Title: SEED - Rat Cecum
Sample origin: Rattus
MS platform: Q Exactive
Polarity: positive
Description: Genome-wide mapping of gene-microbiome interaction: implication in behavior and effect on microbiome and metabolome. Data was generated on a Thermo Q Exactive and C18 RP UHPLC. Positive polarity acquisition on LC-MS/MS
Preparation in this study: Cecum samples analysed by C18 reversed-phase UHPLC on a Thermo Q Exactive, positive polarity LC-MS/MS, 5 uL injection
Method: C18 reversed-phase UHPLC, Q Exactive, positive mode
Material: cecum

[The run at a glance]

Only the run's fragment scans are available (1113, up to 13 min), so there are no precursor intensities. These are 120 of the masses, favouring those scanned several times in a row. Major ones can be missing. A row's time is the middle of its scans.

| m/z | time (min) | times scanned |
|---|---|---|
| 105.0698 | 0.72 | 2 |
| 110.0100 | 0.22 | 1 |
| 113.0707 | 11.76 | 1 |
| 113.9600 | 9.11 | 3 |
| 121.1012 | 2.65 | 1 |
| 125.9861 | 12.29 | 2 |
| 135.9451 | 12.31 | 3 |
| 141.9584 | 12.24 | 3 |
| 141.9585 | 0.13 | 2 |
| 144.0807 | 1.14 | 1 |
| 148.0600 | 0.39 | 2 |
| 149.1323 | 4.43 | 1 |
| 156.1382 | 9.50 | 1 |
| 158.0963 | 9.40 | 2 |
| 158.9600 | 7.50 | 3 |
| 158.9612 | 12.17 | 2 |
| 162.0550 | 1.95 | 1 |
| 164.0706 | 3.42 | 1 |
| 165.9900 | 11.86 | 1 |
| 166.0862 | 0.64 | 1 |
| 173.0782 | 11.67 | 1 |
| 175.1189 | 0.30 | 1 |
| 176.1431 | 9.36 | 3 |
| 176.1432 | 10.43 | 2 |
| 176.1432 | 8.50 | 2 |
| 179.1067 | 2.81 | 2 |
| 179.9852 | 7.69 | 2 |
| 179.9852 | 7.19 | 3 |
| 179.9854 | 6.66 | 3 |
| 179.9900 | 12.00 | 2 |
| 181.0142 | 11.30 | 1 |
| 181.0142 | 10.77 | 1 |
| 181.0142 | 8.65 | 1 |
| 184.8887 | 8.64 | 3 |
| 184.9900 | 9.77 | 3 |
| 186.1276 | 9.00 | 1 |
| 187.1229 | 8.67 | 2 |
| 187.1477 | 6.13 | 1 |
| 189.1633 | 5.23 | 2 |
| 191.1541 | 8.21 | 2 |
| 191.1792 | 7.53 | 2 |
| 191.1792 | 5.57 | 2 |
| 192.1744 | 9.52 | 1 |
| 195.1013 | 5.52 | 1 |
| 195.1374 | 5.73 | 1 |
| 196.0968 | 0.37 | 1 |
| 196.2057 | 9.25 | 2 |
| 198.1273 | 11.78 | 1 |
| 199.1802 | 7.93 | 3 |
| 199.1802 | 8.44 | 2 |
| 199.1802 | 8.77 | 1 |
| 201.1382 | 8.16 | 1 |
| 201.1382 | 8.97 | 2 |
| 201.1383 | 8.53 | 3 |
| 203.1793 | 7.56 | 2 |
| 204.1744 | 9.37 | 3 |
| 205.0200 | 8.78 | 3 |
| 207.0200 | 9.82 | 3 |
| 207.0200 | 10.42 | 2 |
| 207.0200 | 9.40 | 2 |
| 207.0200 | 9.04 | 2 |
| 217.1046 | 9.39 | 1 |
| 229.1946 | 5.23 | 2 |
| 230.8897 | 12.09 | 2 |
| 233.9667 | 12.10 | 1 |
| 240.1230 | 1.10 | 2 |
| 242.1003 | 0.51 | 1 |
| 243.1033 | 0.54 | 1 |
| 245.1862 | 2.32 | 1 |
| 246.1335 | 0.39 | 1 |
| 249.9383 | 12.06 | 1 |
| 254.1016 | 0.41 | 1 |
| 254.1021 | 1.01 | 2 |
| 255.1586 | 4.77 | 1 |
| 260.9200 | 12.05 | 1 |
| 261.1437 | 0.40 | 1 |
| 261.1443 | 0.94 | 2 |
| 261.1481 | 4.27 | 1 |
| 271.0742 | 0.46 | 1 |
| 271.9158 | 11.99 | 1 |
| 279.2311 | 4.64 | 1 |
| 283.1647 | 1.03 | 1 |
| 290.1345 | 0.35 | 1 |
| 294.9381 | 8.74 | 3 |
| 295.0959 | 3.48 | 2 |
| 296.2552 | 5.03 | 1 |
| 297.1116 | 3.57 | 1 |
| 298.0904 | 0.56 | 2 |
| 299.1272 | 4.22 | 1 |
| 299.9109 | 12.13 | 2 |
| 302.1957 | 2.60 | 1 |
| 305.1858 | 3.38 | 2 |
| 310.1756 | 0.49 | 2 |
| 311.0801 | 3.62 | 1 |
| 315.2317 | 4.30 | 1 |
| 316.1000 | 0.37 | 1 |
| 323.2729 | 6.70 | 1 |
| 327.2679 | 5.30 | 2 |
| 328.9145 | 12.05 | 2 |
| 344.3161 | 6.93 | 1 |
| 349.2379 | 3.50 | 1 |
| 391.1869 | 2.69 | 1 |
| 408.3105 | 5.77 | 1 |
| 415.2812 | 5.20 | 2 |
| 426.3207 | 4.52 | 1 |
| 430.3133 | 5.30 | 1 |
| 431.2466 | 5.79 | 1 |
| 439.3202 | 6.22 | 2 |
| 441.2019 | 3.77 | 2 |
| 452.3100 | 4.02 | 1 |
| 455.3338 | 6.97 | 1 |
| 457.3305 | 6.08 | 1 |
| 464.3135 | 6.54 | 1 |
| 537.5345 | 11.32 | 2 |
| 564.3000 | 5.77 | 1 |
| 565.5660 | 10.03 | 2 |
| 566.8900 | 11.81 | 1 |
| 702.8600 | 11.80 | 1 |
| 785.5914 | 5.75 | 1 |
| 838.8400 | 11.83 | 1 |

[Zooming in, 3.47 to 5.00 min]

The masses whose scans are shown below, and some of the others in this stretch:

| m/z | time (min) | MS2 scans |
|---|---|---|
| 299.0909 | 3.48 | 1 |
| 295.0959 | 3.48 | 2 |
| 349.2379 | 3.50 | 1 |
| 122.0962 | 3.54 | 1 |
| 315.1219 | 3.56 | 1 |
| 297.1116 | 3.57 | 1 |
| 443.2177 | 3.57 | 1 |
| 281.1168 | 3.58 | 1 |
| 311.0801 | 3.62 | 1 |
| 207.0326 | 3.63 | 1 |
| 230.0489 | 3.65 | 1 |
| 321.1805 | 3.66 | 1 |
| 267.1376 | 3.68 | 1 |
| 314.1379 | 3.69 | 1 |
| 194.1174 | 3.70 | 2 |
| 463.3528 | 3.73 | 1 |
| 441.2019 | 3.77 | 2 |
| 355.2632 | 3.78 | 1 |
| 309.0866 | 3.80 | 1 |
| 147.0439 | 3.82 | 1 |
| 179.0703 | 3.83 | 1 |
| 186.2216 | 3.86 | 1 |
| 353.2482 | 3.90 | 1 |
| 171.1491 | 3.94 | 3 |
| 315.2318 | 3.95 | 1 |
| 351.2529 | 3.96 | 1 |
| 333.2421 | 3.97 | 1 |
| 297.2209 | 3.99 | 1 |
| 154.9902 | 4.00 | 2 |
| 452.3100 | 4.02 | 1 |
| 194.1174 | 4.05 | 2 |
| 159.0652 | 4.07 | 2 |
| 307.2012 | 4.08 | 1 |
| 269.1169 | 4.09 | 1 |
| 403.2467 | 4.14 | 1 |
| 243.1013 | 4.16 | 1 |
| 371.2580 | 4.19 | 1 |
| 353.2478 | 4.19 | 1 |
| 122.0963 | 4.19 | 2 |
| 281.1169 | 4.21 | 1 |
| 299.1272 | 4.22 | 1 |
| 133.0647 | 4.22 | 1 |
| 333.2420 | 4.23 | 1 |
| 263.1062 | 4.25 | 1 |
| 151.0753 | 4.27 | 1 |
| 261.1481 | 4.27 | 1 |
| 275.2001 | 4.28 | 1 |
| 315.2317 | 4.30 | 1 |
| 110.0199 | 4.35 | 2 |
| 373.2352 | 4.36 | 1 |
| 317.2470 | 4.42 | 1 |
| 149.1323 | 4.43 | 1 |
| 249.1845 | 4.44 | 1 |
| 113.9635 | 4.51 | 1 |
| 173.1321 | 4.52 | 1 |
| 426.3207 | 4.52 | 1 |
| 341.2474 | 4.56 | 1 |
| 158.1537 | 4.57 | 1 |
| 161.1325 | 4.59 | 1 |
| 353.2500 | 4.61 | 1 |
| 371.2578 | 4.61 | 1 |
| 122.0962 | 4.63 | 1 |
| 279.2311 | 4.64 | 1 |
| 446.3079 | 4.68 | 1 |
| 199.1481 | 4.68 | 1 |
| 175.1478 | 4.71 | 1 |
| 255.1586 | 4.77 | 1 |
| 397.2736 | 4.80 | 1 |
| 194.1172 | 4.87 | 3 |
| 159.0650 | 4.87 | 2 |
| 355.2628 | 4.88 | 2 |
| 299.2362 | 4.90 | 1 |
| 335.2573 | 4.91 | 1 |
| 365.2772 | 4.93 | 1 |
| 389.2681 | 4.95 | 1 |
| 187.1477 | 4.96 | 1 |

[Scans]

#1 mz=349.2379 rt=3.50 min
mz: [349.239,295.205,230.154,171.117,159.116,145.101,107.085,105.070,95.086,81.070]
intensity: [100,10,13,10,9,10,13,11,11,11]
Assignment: Best ion formula, uncertain: C21H33O4+. This scan alone may not settle the call. (p = 0.82).
Possible structures for C21H32O4 [M+H]+ (probability):
CC(=O)OC1CCC2C3CCC4(O)C(=O)CCCC4(C)C3CCC12C (8%)
CC(=O)C1CCC2C1(C)CCC1C23CCC2(O)CC(O)CCC12CO3 (5%)
CC(=O)OC1CCC2C3CCC4CC(=O)C(O)CC4(C)C3CCC12C (4%)
other (83%)
Annotated peaks:
m/z 81.070 C6H9+
m/z 95.086 C7H11+
m/z 105.070 C8H9+
m/z 107.085 C8H11+
m/z 145.101 C11H13+
m/z 159.116 C12H15+ (loss of C9H18O4)
m/z 171.117 C13H15+ (loss of C8H18O4)
m/z 295.205 C21H27O+ (loss of 3 H2O)
m/z 349.239 C21H33O4+ (precursor)

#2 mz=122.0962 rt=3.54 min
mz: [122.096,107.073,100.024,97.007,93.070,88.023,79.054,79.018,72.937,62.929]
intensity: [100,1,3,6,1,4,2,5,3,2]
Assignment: Composition C8H12N+; not identified further.

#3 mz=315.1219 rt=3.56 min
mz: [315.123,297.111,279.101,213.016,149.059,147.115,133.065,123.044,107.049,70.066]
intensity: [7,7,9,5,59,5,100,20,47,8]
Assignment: Ion C18H19O5+, likely [M+H]+ of C18H18O5; structure open. (p = 0.95).
Possible structures for C18H18O5 [M+H]+ (probability):
5-Hydroxyenterolactone, O=C1OCC(Cc2cccc(O)c2)C1Cc1cc(O)cc(O)c1 (26%)
4'-Hydroxyenterolactone, O=C1OCC(Cc2ccc(O)c(O)c2)C1Cc1cccc(O)c1 (10%)
4-Hydroxyenterolactone, O=C1OCC(Cc2cccc(O)c2)C1Cc1ccc(O)c(O)c1 (8%)
6'-Hydroxyenterolactone, O=C1OCC(Cc2cc(O)ccc2O)C1Cc1cccc(O)c1 (4%)
6-Hydroxyenterolactone, O=C1OCC(Cc2cccc(O)c2)C1Cc1cc(O)ccc1O (4%)
other (48%)
Annotated peaks:
m/z 107.049 C7H7O+
m/z 123.044 C7H7O2+ (loss of C11H12O3)
m/z 133.065 C9H9O+ (loss of C9H10O4)
m/z 149.059 C9H9O2+ (loss of C9H10O3)
m/z 279.101 C18H15O3+ (loss of 2 H2O)
m/z 297.111 C18H17O4+ (loss of H2O)
m/z 315.123 C18H19O5+ (precursor)

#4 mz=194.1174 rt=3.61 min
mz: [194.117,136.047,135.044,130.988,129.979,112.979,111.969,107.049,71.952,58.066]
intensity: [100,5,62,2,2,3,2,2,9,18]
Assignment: Ion C11H16NO2+, likely [M]+ of C11H16NO2; structure open. (p = 0.80).
Possible structures for C11H16NO2 [M]+ (probability):
(4-carboxyphenyl)methyl-trimethylazanium, C[N+](C)(C)Cc1ccc(C(=O)O)cc1 (48%)
(3-carboxyphenyl)methyl-trimethylazanium, C[N+](C)(C)Cc1cccc(C(=O)O)c1 (3%)
other (49%)
Annotated peaks:
m/z 58.066 C3H8N+ (loss of C8H8O2)
m/z 135.044 C8H7O2+ (loss of C3H9N)
m/z 194.117 C11H16NO2+ (precursor)

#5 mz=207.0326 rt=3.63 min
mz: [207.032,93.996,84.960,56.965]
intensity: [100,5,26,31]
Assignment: Likely inorganic or metal-containing ion. This scan alone may not settle the call. (p = 0.78)

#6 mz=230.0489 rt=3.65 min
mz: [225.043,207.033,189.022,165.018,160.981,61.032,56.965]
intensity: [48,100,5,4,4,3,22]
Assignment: Likely siloxane background ion. (p = 0.95)

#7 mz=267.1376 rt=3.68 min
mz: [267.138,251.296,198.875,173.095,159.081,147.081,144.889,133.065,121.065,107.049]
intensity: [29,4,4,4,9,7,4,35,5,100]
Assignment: Ion C18H19O2+, likely [M+H]+ of C18H18O2; structure open. (p = 0.78).
Possible structures for C18H18O2 [M+H]+ (probability):
4b,5,6,10b,11,12-hexahydrochrysene-2,8-diol, Oc1ccc2c(c1)CCC1c3ccc(O)cc3CCC21 (8%)
Oc1ccc2c(c1)CCC1(C2)Cc2ccc(O)cc2C1 (5%)
Oc1ccc2c(c1)CC1(CC2)Cc2ccc(O)cc2C1 (4%)
other (83%)
Annotated peaks:
m/z 107.049 C7H7O+ (loss of C11H12O)
m/z 121.065 C8H9O+ (loss of C10H10O)
m/z 133.065 C9H9O+ (loss of C9H10O)
m/z 147.081 C10H11O+ (loss of C8H8O)
m/z 159.081 C11H11O+ (loss of C7H8O)
m/z 173.095 C12H13O+ (loss of C6H6O)
m/z 267.138 C18H19O2+ (precursor)

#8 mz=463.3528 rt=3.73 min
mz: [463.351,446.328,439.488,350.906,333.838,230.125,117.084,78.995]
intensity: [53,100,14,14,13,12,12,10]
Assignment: Best ion formula, uncertain: C27H47N2O4+.

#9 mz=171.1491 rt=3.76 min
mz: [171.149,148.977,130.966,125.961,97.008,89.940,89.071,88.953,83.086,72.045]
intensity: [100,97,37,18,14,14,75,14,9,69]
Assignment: Best ion formula, uncertain: C9H19N2O+.

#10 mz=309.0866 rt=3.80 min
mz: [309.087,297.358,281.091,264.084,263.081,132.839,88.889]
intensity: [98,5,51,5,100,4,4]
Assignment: [M+H]+ of C17H12N2O4, probably Flazin, O=C(O)c1cc2c([nH]c3ccccc32)c(-c2ccc(CO)o2)n1. (p = 0.75).
Possible structures for C17H12N2O4 [M+H]+ (probability):
Flazin, O=C(O)c1cc2c([nH]c3ccccc32)c(-c2ccc(CO)o2)n1 (75%)
other (25%)
Annotated peaks:
m/z 263.081 C16H11N2O2+ (loss of CH2O2)
m/z 281.091 C16H13N2O3+ (loss of CO)
m/z 309.087 C17H13N2O4+ (precursor)

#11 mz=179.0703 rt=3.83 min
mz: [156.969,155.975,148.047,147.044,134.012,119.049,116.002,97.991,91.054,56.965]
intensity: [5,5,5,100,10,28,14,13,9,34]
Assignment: [M+H]+ of C10H10O3, probably Methyl 4-hydroxycinnamate, COC(=O)C=Cc1ccc(O)cc1. (p = 0.72).
Possible structures for C10H10O3 [M+H]+ (probability):
Methyl 4-hydroxycinnamate, COC(=O)C=Cc1ccc(O)cc1 (72%)
other (28%)
Annotated peaks:
m/z 91.054 C7H7+ benzyl/tropylium
m/z 119.049 C8H7O+ (*C=Cc1ccc(O)cc1)
m/z 147.044 C9H7O2+ coumaroyl acylium

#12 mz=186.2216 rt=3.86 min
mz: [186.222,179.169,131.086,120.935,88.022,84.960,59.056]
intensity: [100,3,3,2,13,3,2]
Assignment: Best ion formula, uncertain: C12H28N+.

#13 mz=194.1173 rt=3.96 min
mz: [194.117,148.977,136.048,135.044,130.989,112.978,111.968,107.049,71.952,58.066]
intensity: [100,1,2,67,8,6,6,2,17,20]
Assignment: Ion C11H16NO2+, likely [M]+ of C11H16NO2; structure open. (p = 0.81).
Possible structures for C11H16NO2 [M]+ (probability):
(4-carboxyphenyl)methyl-trimethylazanium, C[N+](C)(C)Cc1ccc(C(=O)O)cc1 (48%)
(3-carboxyphenyl)methyl-trimethylazanium, C[N+](C)(C)Cc1cccc(C(=O)O)c1 (3%)
other (49%)
Annotated peaks:
m/z 58.066 C3H8N+ (loss of C8H8O2)
m/z 135.044 C8H7O2+ (loss of C3H9N)
m/z 194.117 C11H16NO2+ (precursor)

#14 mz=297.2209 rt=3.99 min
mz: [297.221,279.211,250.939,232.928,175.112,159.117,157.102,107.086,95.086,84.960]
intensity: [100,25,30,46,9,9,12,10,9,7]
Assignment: Best ion formula, uncertain: C21H29O+. This scan alone may not settle the call.

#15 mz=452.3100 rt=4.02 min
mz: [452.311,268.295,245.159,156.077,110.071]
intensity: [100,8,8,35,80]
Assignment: Ion C24H42N3O5+, likely [M+H]+ of C24H41N3O5; structure open. This scan alone may not settle the call. (p = 0.71).
Annotated peaks:
m/z 110.071 C5H8N3+
m/z 156.077 C6H10N3O2+
m/z 452.311 C24H42N3O5+ (precursor)

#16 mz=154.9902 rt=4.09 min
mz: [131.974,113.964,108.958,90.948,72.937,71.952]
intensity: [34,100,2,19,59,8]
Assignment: Likely inorganic or metal-containing ion. (p = 0.80)

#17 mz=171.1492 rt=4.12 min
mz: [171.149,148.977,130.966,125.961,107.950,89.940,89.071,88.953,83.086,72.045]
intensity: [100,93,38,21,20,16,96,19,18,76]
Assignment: [M+H]+ of C9H18N2O; best candidate, uncertain: 3-Cyclohexyl-1,1-dimethylurea, CN(C)C(=O)NC1CCCCC1.

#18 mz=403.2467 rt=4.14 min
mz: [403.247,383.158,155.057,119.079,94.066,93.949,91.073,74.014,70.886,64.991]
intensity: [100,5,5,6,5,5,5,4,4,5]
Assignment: Composition C24H35O5+; not identified further. This scan alone may not settle the call.

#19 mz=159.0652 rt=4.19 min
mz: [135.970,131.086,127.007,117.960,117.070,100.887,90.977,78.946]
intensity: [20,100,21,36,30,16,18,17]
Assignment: Best ion formula, uncertain: C7H11O4+. This scan alone may not settle the call.

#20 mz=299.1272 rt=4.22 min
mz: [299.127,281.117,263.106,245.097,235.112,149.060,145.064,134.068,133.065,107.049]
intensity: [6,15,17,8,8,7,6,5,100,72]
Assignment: C18H18O4, seen as [M+H]+. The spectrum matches Enterolactone, O=C1OCC(Cc2cccc(O)c2)C1Cc1cccc(O)c1 (MSI level 2).
Annotated peaks:
m/z 107.049 C7H7O+ (*Cc1cccc(O)c1)
m/z 133.065 C9H9O+ (loss of C9H10O3)
m/z 145.064 C10H9O+ (loss of C8H10O3)
m/z 149.060 C9H9O2+ (loss of C9H10O2)
m/z 235.112 C17H15O+ (loss of CH2O2 + H2O)
m/z 245.097 C18H13O+ (loss of 3 H2O)
m/z 263.106 C18H15O2+ (loss of 2 H2O)
m/z 281.117 C18H17O3+ (loss of H2O)
m/z 299.127 C18H19O4+ (precursor)

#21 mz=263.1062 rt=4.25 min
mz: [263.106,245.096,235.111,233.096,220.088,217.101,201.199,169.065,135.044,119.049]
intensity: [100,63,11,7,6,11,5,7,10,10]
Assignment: Comes out with scan 20, and together they fit one molecule, C18H18O4, as [M+H]+ there and [M+H-2H2O]+ here. The ion is then C18H15O2+.
Annotated peaks:
m/z 119.049 C8H7O+ (loss of C10H8O)
m/z 135.044 C8H7O2+ (loss of C10H8)
m/z 169.065 C12H9O+ (loss of C6H6O)
m/z 217.101 C17H13+ (loss of CH2O2)
m/z 233.096 C17H13O+ (loss of CH2O)
m/z 235.111 C17H15O+ (loss of CO)
m/z 245.096 C18H13O+ (loss of H2O)
m/z 263.106 C18H15O2+ (precursor)

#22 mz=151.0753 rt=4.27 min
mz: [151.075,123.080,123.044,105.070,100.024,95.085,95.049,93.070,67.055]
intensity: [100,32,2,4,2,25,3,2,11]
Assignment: Composition C9H11O2+; not identified further. (p = 1.00).
Annotated peaks:
m/z 67.055 C5H7+ (loss of C4H4O2)
m/z 93.070 C7H9+ (loss of C2H2O2)
m/z 95.049 C6H7O+ (loss of C3H4O)
m/z 95.085 C7H11+ (loss of C2O2)
m/z 105.070 C8H9+ (loss of CH2O2)
m/z 123.044 C7H7O2+ (loss of C2H4)
m/z 123.080 C8H11O+ (loss of CO)
m/z 151.075 C9H11O2+ (precursor)

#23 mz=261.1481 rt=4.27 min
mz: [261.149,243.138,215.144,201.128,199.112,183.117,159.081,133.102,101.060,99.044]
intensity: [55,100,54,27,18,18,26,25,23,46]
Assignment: Composition C16H21O3+; not identified further. (p = 1.00).
Annotated peaks:
m/z 99.044 C5H7O2+ (loss of C11H14O)
m/z 101.060 C5H9O2+ (loss of C11H12O)
m/z 133.102 C10H13+ (loss of C6H8O3)
m/z 159.081 C11H11O+ (loss of C5H10O2)
m/z 183.117 C14H15+ (loss of C2H6O3)
m/z 199.112 C14H15O+ (loss of C2H6O2)
m/z 201.128 C14H17O+ (loss of C2H4O2)
m/z 215.144 C15H19O+ (loss of CH2O2)
m/z 243.138 C16H19O2+ (loss of H2O)
m/z 261.149 C16H21O3+ (precursor)

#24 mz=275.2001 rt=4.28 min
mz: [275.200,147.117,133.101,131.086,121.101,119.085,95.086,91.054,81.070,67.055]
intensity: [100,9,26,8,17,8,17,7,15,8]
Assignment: Composition C18H27O2+; not identified further. (p = 1.00).
Annotated peaks:
m/z 67.055 C5H7+
m/z 81.070 C6H9+ (loss of C12H18O2)
m/z 91.054 C7H7+ (loss of C11H20O2)
m/z 95.086 C7H11+ (loss of C11H16O2)
m/z 119.085 C9H11+ (loss of C9H16O2)
m/z 121.101 C9H13+ (loss of C9H14O2)
m/z 131.086 C10H11+ (loss of C8H16O2)
m/z 133.101 C10H13+ (loss of C8H14O2)
m/z 147.117 C11H15+ (loss of C7H12O2)
m/z 275.200 C18H27O2+ (precursor)

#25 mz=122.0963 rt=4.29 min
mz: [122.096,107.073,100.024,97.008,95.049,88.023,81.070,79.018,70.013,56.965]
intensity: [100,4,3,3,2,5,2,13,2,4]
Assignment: Ion C8H12N+, likely [M+H]+ of C8H11N; structure open.

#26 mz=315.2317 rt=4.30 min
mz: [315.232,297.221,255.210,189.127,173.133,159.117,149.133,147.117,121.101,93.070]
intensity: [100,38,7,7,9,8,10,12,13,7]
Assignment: Composition C21H31O2+; not identified further. (p = 1.00). Class: Steroids and steroid derivatives.
Possible structures (probability):
Alfaxalone, CC(=O)C1CCC2C3CCC4CC(O)CCC4(C)C3C(=O)CC12C as [M+H-H2O]+ (44%)
16-Dehydropregnenolone, CC(=O)C1=CCC2C3CC=C4CC(O)CCC4(C)C3CCC12C as [M+H]+ (11%)
17alpha-hydroxypregnenolone, CC(=O)C1(O)CCC2C3CC=C4CC(O)CCC4(C)C3CCC21C as [M+H-H2O]+ (9%)
CC(=O)C12OC1CC1C3CCC4CC(O)CCC4(C)C3CCC12C as [M+H-H2O]+ (6%)
CC(=O)C1C(=O)CC2C3CC=C4CCCCC4(C)C3CCC12C as [M+H]+ (5%)
other (25%)
Annotated peaks:
m/z 93.070 C7H9+
m/z 121.101 C9H13+ (loss of C12H18O2)
m/z 147.117 C11H15+ (loss of C10H16O2)
m/z 149.133 C11H17+ (loss of C10H14O2)
m/z 159.117 C12H15+ (loss of C9H16O2)
m/z 173.133 C13H17+ (loss of C8H14O2)
m/z 189.127 C13H17O+ (loss of C8H14O)
m/z 255.210 C19H27+ (loss of C2H4O2)
m/z 297.221 C21H29O+ (loss of H2O)
m/z 315.232 C21H31O2+ (precursor)

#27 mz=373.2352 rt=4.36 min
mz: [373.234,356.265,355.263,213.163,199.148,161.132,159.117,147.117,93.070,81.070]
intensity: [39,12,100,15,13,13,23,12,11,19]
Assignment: Best ion formula, uncertain: C21H34NaO4+. This scan alone may not settle the call. (p = 0.76).
Annotated peaks:
m/z 81.070 C6H9+
m/z 93.070 C7H9+
m/z 147.117 C11H15+
m/z 159.117 C12H15+
m/z 161.132 C12H17+
m/z 199.148 C15H19+
m/z 213.163 C16H21+
m/z 373.234 C21H34NaO4+ (precursor)

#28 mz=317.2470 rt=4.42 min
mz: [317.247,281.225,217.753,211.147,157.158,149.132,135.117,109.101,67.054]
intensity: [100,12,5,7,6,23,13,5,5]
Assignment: Ion C21H33O2+, likely [M+H]+ of C21H32O2; structure open. (p = 0.85).
Possible structures for C21H32O2 [M+H]+ (probability):
3-Ethynyl-5alpha-androstane-3beta,17beta-diol, C#CC1(O)CCC2(C)C(CCC3C4CCC(O)C4(C)CCC32)C1 (30%)
CC=CC12CCC(O)CC1=CCC1C2CCC2(C)C(O)CCC12 (24%)
C=CC12CCC(O)CC1=CCC1C2CCC2(C)C1CCC2(C)O (9%)
C=C1CCCC2C1(C)CCC(C)C2(C)CCC1=CCC(=O)OC1 (4%)
other (33%)
Annotated peaks:
m/z 67.054 C5H7+
m/z 109.101 C8H13+
m/z 135.117 C10H15+ (loss of C11H18O2)
m/z 149.132 C11H17+ (loss of C10H16O2)
m/z 281.225 C21H29+ (loss of 2 H2O)
m/z 317.247 C21H33O2+ (precursor)

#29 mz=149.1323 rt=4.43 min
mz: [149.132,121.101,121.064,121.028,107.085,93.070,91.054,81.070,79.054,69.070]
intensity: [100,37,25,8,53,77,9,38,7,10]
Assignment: Composition C11H17+; not identified further. (p = 1.00).
Annotated peaks:
m/z 69.070 C5H9+ (loss of C6H8)
m/z 79.054 C6H7+ (loss of C5H10)
m/z 81.070 C6H9+ (loss of C5H8)
m/z 91.054 C7H7+ (loss of C4H10)
m/z 93.070 C7H9+ (loss of C4H8)
m/z 107.085 C8H11+ (loss of C3H6)
m/z 121.101 C9H13+ (loss of C2H4)
m/z 149.132 C11H17+ (precursor)

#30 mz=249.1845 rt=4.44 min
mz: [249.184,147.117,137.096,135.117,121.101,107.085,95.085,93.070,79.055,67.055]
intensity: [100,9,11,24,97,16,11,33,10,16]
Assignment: Composition C16H25O2+; not identified further. (p = 1.00).
Annotated peaks:
m/z 67.055 C5H7+ (loss of C11H18O2)
m/z 79.055 C6H7+ (loss of C10H18O2)
m/z 93.070 C7H9+ (loss of C9H16O2)
m/z 95.085 C7H11+ (loss of C9H14O2)
m/z 107.085 C8H11+ (loss of C8H14O2)
m/z 121.101 C9H13+ (loss of C7H12O2)
m/z 135.117 C10H15+ (loss of C6H10O2)
m/z 137.096 C9H13O+ (loss of C7H12O)
m/z 147.117 C11H15+ (loss of C5H10O2)
m/z 249.184 C16H25O2+ (precursor)

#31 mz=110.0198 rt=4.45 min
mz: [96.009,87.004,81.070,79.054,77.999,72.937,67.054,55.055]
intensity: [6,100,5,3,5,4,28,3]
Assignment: Likely inorganic or metal-containing ion. This scan alone may not settle the call. (p = 0.90)

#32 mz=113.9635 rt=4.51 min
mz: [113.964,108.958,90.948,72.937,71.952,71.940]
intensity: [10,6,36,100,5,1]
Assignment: Likely inorganic or metal-containing ion. (p = 0.80)

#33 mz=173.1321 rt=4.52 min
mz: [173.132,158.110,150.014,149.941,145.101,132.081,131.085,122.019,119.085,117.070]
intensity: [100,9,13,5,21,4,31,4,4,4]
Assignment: Composition C13H17+; not identified further. (p = 1.00).
Possible structures (probability):
1,4,4-trimethyl-2,3-dihydronaphthalen-1-ol, CC1(C)CCC(C)(O)c2ccccc21 as [M+H-H2O]+ (17%)
1,1,6-Trimethyl-1,2-dihydronaphthalene, Cc1ccc2c(c1)C=CCC2(C)C as [M+H]+ (6%)
2-(5,6,7,8-tetrahydronaphthalen-2-yl)propan-2-ol, CC(C)(O)c1ccc2c(c1)CCCC2 as [M+H-H2O]+ (5%)
other (72%)
Annotated peaks:
m/z 117.070 C9H9+ (loss of C4H8)
m/z 119.085 C9H11+ (loss of C4H6)
m/z 131.085 C10H11+ (loss of C3H6)
m/z 145.101 C11H13+ (loss of C2H4)
m/z 158.110 C12H14+•
m/z 173.132 C13H17+ (precursor)

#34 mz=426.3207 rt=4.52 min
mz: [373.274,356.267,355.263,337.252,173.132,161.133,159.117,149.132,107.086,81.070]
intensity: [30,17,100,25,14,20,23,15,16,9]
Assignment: [M+NH4]+ of C24H40O5, probably Muricholic acid, CC(CCC(=O)O)C1CCC2C3C(O)C(O)C4CC(O)CCC4(C)C3CCC12C. (p = 0.72).
Possible structures for C24H40O5 [M+NH4]+ (probability):
Muricholic acid, CC(CCC(=O)O)C1CCC2C3C(O)C(O)C4CC(O)CCC4(C)C3CCC12C (72%)
CC(CCC(=O)O)C1CCC2C3C(O)CC4CC(O)CCC4(C)C3C(O)CC12C (5%)
other (23%)
Annotated peaks:
m/z 81.070 C6H9+
m/z 107.086 C8H11+
m/z 149.132 C11H17+
m/z 159.117 C12H15+
m/z 161.133 C12H17+
m/z 173.132 C13H17+
m/z 337.252 C24H33O+
m/z 355.263 C24H35O2+
m/z 373.274 C24H37O3+ (loss of 2 H2O + NH3)

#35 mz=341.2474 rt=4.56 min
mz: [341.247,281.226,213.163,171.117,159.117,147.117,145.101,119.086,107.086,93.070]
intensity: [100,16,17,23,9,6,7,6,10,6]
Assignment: Ion C23H33O2+, likely [M+H-2H2O]+ of C23H36O4; structure open. (p = 0.88).
Possible structures for C23H36O4 [M+H-2H2O]+ (probability):
CC(CC(=O)O)C1CCC2C3C=CC4CC(O)CCC4(C)C3CC(O)C12C (8%)
CC(CC(=O)O)C1C=CC2C3C(O)CC4CC(O)CCC4(C)C3CCC12C (in silico) (5%)
other (87%)
Annotated peaks:
m/z 93.070 C7H9+
m/z 107.086 C8H11+
m/z 119.086 C9H11+
m/z 145.101 C11H13+ (loss of C12H20O2)
m/z 147.117 C11H15+ (loss of C12H18O2)
m/z 159.117 C12H15+ (loss of C11H18O2)
m/z 171.117 C13H15+ (loss of C10H18O2)
m/z 213.163 C16H21+ (loss of C7H12O2)
m/z 281.226 C21H29+ (loss of C2H4O2)
m/z 341.247 C23H33O2+ (precursor)

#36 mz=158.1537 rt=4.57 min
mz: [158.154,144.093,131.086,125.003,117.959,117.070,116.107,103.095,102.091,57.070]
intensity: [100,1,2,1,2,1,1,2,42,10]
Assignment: Ion C9H20NO+, likely [M+H]+ of C9H19NO; structure open. (p = 0.98).
Annotated peaks:
m/z 57.070 C4H9+ (loss of C5H11NO)
m/z 102.091 C5H12NO+ (loss of C4H8)
m/z 158.154 C9H20NO+ (precursor)

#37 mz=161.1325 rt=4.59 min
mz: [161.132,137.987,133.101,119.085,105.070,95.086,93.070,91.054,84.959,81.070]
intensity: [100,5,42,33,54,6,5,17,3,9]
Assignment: Composition C12H17+; not identified further. (p = 1.00).
Annotated peaks:
m/z 81.070 C6H9+ (loss of C6H8)
m/z 91.054 C7H7+ (loss of C5H10)
m/z 93.070 C7H9+ (loss of C5H8)
m/z 95.086 C7H11+ (loss of C5H6)
m/z 105.070 C8H9+ (loss of C4H8)
m/z 119.085 C9H11+ (loss of C3H6)
m/z 133.101 C10H13+ (loss of C2H4)
m/z 161.132 C12H17+ (precursor)

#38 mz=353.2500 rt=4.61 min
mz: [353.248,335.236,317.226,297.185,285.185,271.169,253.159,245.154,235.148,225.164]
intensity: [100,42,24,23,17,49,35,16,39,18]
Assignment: Best ion formula, uncertain: C24H33O2+. (p = 0.80).
Annotated peaks:
m/z 225.164 C17H21+ (loss of C7H12O2)
m/z 235.148 C18H19+ (loss of C6H14O2)
m/z 245.154 C16H21O2+ (loss of C8H12)
m/z 253.159 C18H21O+ (loss of C6H12O)
m/z 271.169 C18H23O2+ (loss of C6H10)
m/z 285.185 C19H25O2+ (loss of C5H8)
m/z 297.185 C20H25O2+ (loss of C4H8)
m/z 317.226 C24H29+ (loss of 2 H2O)
m/z 335.236 C24H31O+ (loss of H2O)
m/z 353.248 C24H33O2+ (precursor)

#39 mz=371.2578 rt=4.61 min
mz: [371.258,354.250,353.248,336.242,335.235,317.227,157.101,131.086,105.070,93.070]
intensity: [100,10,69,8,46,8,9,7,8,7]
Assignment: [M+H]+ of C24H34O3; best candidate, uncertain: 3-oxochola-4,6-dien-24-oate, CC(CCC(=O)O)C1CCC2C3C=CC4=CC(=O)CCC4(C)C3CCC12C. (p = 0.61).
Possible structures (probability):
3-oxochola-4,6-dien-24-oate, CC(CCC(=O)O)C1CCC2C3C=CC4=CC(=O)CCC4(C)C3CCC12C as [M+H]+ (61%)
CC12CCC(O)C=C1C1CC1C1C2CCC2(C)C1C1CC1C21CCC(O)O1 as [M+H]+ (6%)
3,7-Diketocholanic acid, CC(CCC(=O)O)C1CCC2C3C(=O)CC4CC(=O)CCC4(C)C3CCC12C as [M+H-H2O]+ (5%)
3,6-Diketocholanic acid, CC(CCC(=O)O)C1CCC2C3CC(=O)C4CC(=O)CCC4(C)C3CCC12C as [M+H-H2O]+ (5%)
CC(CCC(=O)O)C1CCC2C3C=CC4=CC5CC(O5)C4(C)C3CCC12C as [M+H]+ (5%)
other (18%)
Annotated peaks:
m/z 93.070 C7H9+
m/z 105.070 C8H9+
m/z 131.086 C10H11+
m/z 157.101 C12H13+
m/z 317.227 C24H29+ (loss of 3 H2O)
m/z 353.248 C24H33O2+ (loss of H2O)
m/z 371.258 C24H35O3+ (precursor)

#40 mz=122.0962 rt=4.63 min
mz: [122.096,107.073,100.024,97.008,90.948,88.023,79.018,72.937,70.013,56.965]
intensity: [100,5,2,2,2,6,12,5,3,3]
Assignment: Composition C8H12N+; not identified further. This scan alone may not settle the call.

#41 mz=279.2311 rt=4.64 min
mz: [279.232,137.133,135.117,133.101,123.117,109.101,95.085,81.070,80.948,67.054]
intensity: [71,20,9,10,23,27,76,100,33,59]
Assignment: Composition C18H31O2+; not identified further. (p = 1.00).
Annotated peaks:
m/z 67.054 C5H7+
m/z 81.070 C6H9+ (loss of C12H22O2)
m/z 95.085 C7H11+ (loss of C11H20O2)
m/z 109.101 C8H13+ (loss of C10H18O2)
m/z 123.117 C9H15+ (loss of C9H16O2)
m/z 133.101 C10H13+ (loss of C8H18O2)
m/z 135.117 C10H15+ (loss of C8H16O2)
m/z 137.133 C10H17+ (loss of C8H14O2)
m/z 279.232 C18H31O2+ (precursor)

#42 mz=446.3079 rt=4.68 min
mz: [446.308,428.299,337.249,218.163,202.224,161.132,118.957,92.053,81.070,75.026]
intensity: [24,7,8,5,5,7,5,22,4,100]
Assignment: Best ion formula, uncertain: C27H44NO2S+. (p = 0.72).
Possible structures (probability):
CSCCNC(=O)CCC(C)C1CCC2C3C(O)C(O)C4CC(O)CCC4(C)C3CCC12C as [M+H-2H2O]+ (17%)
CSCCNC(=O)CCC(C)C1CCC2C3C(O)CC4CC(=O)CCC4(C)C3CCC12C as [M+H-H2O]+ (in silico) (6%)
other (77%)
Annotated peaks:
m/z 75.026 C3H7S+
m/z 81.070 C6H9+
m/z 92.053 C3H10NS+
m/z 161.132 C12H17+
m/z 428.299 C27H42NOS+ (loss of H2O)
m/z 446.308 C27H44NO2S+ (precursor)

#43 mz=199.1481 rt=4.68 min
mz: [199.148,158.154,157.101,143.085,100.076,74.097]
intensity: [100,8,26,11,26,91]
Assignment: Composition C15H19+; not identified further. This scan alone may not settle the call.

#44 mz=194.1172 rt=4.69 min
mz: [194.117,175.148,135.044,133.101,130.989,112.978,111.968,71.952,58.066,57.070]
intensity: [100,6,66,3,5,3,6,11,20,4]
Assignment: Ion C11H16NO2+, likely [M]+ of C11H16NO2; structure open. (p = 0.78).
Possible structures for C11H16NO2 [M]+ (probability):
(4-carboxyphenyl)methyl-trimethylazanium, C[N+](C)(C)Cc1ccc(C(=O)O)cc1 (48%)
(3-carboxyphenyl)methyl-trimethylazanium, C[N+](C)(C)Cc1cccc(C(=O)O)c1 (3%)
other (49%)
Annotated peaks:
m/z 57.070 C4H9+ (loss of C7H7NO2)
m/z 58.066 C3H8N+ (loss of C8H8O2)
m/z 133.101 C10H13+ (loss of CH3NO2)
m/z 135.044 C8H7O2+ (loss of C3H9N)
m/z 194.117 C11H16NO2+ (precursor)

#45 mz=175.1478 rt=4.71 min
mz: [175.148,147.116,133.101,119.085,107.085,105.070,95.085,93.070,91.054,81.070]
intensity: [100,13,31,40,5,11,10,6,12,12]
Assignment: Composition C13H19+; not identified further. (p = 1.00).
Possible structures for C13H20O [M+H-H2O]+ (probability):
2,5,5-trimethyl-1,3,6,7-tetrahydronaphthalen-2-ol, CC1(O)CC=C2C(=CCCC2(C)C)C1 (12%)
CC1=CC2=CC(O)CC(C)(C)C2CC1 (in silico) (3%)
other (85%)
Annotated peaks:
m/z 81.070 C6H9+ (loss of C7H10)
m/z 91.054 C7H7+ (loss of C6H12)
m/z 93.070 C7H9+ (loss of C6H10)
m/z 95.085 C7H11+ (loss of C6H8)
m/z 105.070 C8H9+ (loss of C5H10)
m/z 107.085 C8H11+ (loss of C5H8)
m/z 119.085 C9H11+ (loss of C4H8)
m/z 133.101 C10H13+ (loss of C3H6)
m/z 147.116 C11H15+ (loss of C2H4)
m/z 175.148 C13H19+ (precursor)

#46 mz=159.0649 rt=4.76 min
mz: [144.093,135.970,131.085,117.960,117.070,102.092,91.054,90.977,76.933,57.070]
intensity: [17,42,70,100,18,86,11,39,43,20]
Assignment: Likely inorganic or metal-containing ion. This scan alone may not settle the call. (p = 0.78)

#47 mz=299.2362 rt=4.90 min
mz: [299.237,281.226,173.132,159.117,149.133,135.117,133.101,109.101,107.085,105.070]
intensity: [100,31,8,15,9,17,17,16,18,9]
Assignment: Composition C21H31O+; not identified further. (p = 1.00).
Annotated peaks:
m/z 105.070 C8H9+ (loss of C13H22O)
m/z 107.085 C8H11+ (loss of C13H20O)
m/z 109.101 C8H13+ (loss of C13H18O)
m/z 133.101 C10H13+ (loss of C11H18O)
m/z 135.117 C10H15+ (loss of C11H16O)
m/z 149.133 C11H17+ (loss of C10H14O)
m/z 159.117 C12H15+ (loss of C9H16O)
m/z 173.132 C13H17+ (loss of C8H14O)
m/z 281.226 C21H29+ (loss of H2O)
m/z 299.237 C21H31O+ (precursor)

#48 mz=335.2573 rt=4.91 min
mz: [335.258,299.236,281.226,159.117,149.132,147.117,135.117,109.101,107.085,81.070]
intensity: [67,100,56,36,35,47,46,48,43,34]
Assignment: Tentative: 11-Keto-pregnanediol (C21H34O3, [M+H]+), CC(O)C1CCC2C3CCC4CC(O)CCC4(C)C3C(=O)CC12C, or a close isomer.
Annotated peaks:
m/z 107.085 C8H11+
m/z 109.101 C8H13+
m/z 135.117 C10H15+
m/z 147.117 C11H15+ (loss of C10H20O3)
m/z 149.132 C11H17+ (loss of C10H18O3)
m/z 159.117 C12H15+ (loss of C9H20O3)
m/z 281.226 C21H29+ (loss of 3 H2O)
m/z 299.236 C21H31O+ (loss of 2 H2O)
m/z 335.258 C21H35O3+ (precursor)

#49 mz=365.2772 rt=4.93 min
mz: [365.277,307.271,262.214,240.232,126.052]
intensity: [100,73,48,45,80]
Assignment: [M+Na]+ of C19H38N2O3: Lauramidopropyl betaine, CCCCCCCCCCCC(=O)NCCC[N+](C)(C)CC(=O)[O-], or an isomer much like it. (p = 0.94).
Annotated peaks:
m/z 126.052 C4H9NNaO2+
m/z 240.232 C15H30NO+ (loss of C4H8NNaO2)
m/z 262.214 C15H29NNaO+ (loss of C4H9NO2)
m/z 307.271 C17H36N2NaO+ (loss of C2H2O2)
m/z 365.277 C19H38N2NaO3+ (precursor)

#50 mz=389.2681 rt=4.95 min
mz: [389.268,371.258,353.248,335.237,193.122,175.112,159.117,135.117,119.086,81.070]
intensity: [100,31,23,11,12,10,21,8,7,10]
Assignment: Composition C24H37O4+; not identified further. (p = 0.99).
Annotated peaks:
m/z 81.070 C6H9+
m/z 119.086 C9H11+
m/z 135.117 C10H15+
m/z 159.117 C12H15+
m/z 175.112 C12H15O+
m/z 193.122 C12H17O2+ (loss of C12H20O2)
m/z 335.237 C24H31O+ (loss of 3 H2O)
m/z 353.248 C24H33O2+ (loss of 2 H2O)
m/z 371.258 C24H35O3+ (loss of H2O)
m/z 389.268 C24H37O4+ (precursor)

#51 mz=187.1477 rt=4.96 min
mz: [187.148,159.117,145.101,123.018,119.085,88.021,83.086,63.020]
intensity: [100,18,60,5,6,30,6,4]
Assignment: Composition C14H19+; not identified further. (p = 1.00).
Annotated peaks:
m/z 83.086 C6H11+ (loss of C8H8)
m/z 119.085 C9H11+ (loss of C5H8)
m/z 145.101 C11H13+ (loss of C3H6)
m/z 159.117 C12H15+ (loss of C2H4)
m/z 187.148 C14H19+ (precursor)

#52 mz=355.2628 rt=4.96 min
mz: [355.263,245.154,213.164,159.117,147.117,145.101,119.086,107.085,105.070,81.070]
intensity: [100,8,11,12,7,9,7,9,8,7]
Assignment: Composition C24H35O2+; not identified further. (p = 1.00). Class: Steroids and steroid derivatives.
Annotated peaks:
m/z 81.070 C6H9+
m/z 105.070 C8H9+
m/z 107.085 C8H11+
m/z 119.086 C9H11+
m/z 145.101 C11H13+
m/z 147.117 C11H15+
m/z 159.117 C12H15+ (loss of C12H20O2)
m/z 213.164 C16H21+ (loss of C8H14O2)
m/z 245.154 C16H21O2+ (loss of C8H14)
m/z 355.263 C24H35O2+ (precursor)

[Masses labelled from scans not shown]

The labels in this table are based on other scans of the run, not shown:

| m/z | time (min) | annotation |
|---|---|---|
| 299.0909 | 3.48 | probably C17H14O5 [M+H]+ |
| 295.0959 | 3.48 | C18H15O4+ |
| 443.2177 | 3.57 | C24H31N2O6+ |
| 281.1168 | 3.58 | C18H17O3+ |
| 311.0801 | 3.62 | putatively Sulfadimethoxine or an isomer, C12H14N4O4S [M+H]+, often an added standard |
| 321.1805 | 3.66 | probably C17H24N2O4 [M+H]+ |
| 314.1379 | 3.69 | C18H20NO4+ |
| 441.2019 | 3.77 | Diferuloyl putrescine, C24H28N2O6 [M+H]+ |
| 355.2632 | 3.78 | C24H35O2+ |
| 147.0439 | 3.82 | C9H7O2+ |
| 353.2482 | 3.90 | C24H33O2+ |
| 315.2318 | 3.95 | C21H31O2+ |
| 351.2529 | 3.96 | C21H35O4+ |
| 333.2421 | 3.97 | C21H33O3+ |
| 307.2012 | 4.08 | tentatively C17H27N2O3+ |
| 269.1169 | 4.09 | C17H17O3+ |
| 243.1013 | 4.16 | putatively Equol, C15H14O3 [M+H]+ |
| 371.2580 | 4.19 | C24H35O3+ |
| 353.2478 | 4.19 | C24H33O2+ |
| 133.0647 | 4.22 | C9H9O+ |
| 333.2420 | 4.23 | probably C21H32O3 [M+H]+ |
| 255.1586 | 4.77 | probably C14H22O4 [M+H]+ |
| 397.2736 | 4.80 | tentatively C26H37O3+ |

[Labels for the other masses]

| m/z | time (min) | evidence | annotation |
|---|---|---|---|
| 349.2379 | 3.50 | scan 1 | tentatively C21H33O4+ |
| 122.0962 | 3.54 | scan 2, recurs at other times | probably C8H12N+ (perhaps background, or a peak's tail) |
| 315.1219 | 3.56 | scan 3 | probably C18H18O5 [M+H]+ |
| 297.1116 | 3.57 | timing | probably [M+H-H2O]+ of the molecule that gives 315.1219 (C18H18O5) |
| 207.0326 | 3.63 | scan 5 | probably an inorganic or metal-containing ion |
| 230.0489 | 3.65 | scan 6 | probably a siloxane background ion |
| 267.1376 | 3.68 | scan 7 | probably C18H18O2 [M+H]+ |
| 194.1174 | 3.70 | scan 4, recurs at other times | probably C11H16NO2 [M]+ (perhaps background, or a peak's tail) |
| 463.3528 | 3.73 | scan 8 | tentatively C27H47N2O4+ |
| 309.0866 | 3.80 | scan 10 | likely Flazin, C17H12N2O4 [M+H]+ |
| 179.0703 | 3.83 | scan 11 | likely Methyl 4-hydroxycinnamate, C10H10O3 [M+H]+ |
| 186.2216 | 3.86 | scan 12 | tentatively C12H28N+ |
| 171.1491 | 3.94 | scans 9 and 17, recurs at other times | tentatively 3-Cyclohexyl-1,1-dimethylurea, C9H18N2O [M+H]+ (perhaps background, or a peak's tail) |
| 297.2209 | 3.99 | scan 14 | tentatively C21H29O+ |
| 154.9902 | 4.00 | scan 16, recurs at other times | probably an inorganic or metal-containing ion (perhaps background, or a peak's tail) |
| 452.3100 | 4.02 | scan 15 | probably C24H41N3O5 [M+H]+ |
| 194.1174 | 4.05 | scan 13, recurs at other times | probably C11H16NO2 [M]+ (perhaps background, or a peak's tail) |
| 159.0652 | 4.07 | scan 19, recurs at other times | tentatively C7H11O4+ (perhaps background, or a peak's tail) |
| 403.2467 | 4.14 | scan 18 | probably C24H35O5+ |
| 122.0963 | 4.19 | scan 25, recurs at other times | probably C8H11N [M+H]+ (perhaps background, or a peak's tail) |
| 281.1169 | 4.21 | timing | probably [M+H-H2O]+ of the molecule that gives 299.1272 (putatively Enterolactone) |
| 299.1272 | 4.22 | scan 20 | putatively Enterolactone, C18H18O4 [M+H]+ |
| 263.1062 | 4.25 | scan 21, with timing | probably [M+H-2H2O]+ of the molecule that gives 299.1272 (putatively Enterolactone) |
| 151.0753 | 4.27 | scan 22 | C9H11O2+ |
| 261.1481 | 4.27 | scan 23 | C16H21O3+ |
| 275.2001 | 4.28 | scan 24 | C18H27O2+ |
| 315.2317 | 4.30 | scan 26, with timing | probably [M+H-H2O]+ of the molecule that gives 333.2420 (C21H32O3) |
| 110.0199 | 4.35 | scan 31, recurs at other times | probably an inorganic or metal-containing ion (perhaps background, or a peak's tail) |
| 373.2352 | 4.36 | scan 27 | tentatively C21H34NaO4+ |
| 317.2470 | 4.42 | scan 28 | probably C21H32O2 [M+H]+ |
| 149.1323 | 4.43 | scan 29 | C11H17+ |
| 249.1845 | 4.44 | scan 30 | C16H25O2+ |
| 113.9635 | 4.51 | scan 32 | probably an inorganic or metal-containing ion |
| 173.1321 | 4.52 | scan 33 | C13H17+ |
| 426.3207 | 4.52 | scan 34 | likely Muricholic acid, C24H40O5 [M+NH4]+ |
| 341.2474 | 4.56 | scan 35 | probably C23H36O4 [M+H-2H2O]+ |
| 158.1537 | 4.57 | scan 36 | probably C9H19NO [M+H]+ |
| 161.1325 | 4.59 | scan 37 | C12H17+ |
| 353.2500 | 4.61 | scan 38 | tentatively C24H33O2+ |
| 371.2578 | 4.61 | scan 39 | tentatively 3-oxochola-4,6-dien-24-oate, C24H34O3 [M+H]+ |
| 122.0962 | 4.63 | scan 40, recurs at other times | probably C8H12N+ (perhaps background, or a peak's tail) |
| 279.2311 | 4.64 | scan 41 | C18H31O2+ |
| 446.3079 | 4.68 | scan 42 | tentatively C27H44NO2S+ |
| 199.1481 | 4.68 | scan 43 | probably C15H19+ |
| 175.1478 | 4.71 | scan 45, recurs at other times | C13H19+ (perhaps background, or a peak's tail) |
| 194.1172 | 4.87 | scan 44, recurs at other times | probably C11H16NO2 [M]+ (perhaps background, or a peak's tail) |
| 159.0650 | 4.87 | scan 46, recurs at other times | probably an inorganic or metal-containing ion (perhaps background, or a peak's tail) |
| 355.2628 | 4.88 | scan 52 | C24H35O2+ |
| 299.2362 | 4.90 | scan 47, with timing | probably [M+H-2H2O]+ of the molecule that gives 335.2573 (tentatively 11-Keto-pregnanediol or an isomer) |
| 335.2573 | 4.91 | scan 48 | tentatively 11-Keto-pregnanediol or an isomer, C21H34O3 [M+H]+ |
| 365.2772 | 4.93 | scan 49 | Lauramidopropyl betaine or an isomer, C19H38N2O3 [M+Na]+, usually a lab contaminant |
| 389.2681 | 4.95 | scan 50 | C24H37O4+ |
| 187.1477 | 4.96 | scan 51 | C14H19+ |

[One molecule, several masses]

- At 3.56 min, 2 masses probably come from one molecule, C18H18O5: 315.1219 [M+H]+ and 297.1116 [M+H-H2O]+.
- At 4.22 min, 3 masses probably come from one molecule, putatively Enterolactone (C18H18O4): 299.1272 [M+H]+, 281.1169 [M+H-H2O]+ and 263.1062 [M+H-2H2O]+.
- At 4.23 min, 2 masses probably come from one molecule, C21H32O3: 333.2420 [M+H]+ and 315.2317 [M+H-H2O]+.
- At 4.91 min, 2 masses probably come from one molecule, tentatively 11-Keto-pregnanediol or an isomer (C21H34O3): 335.2573 [M+H]+ and 299.2362 [M+H-2H2O]+.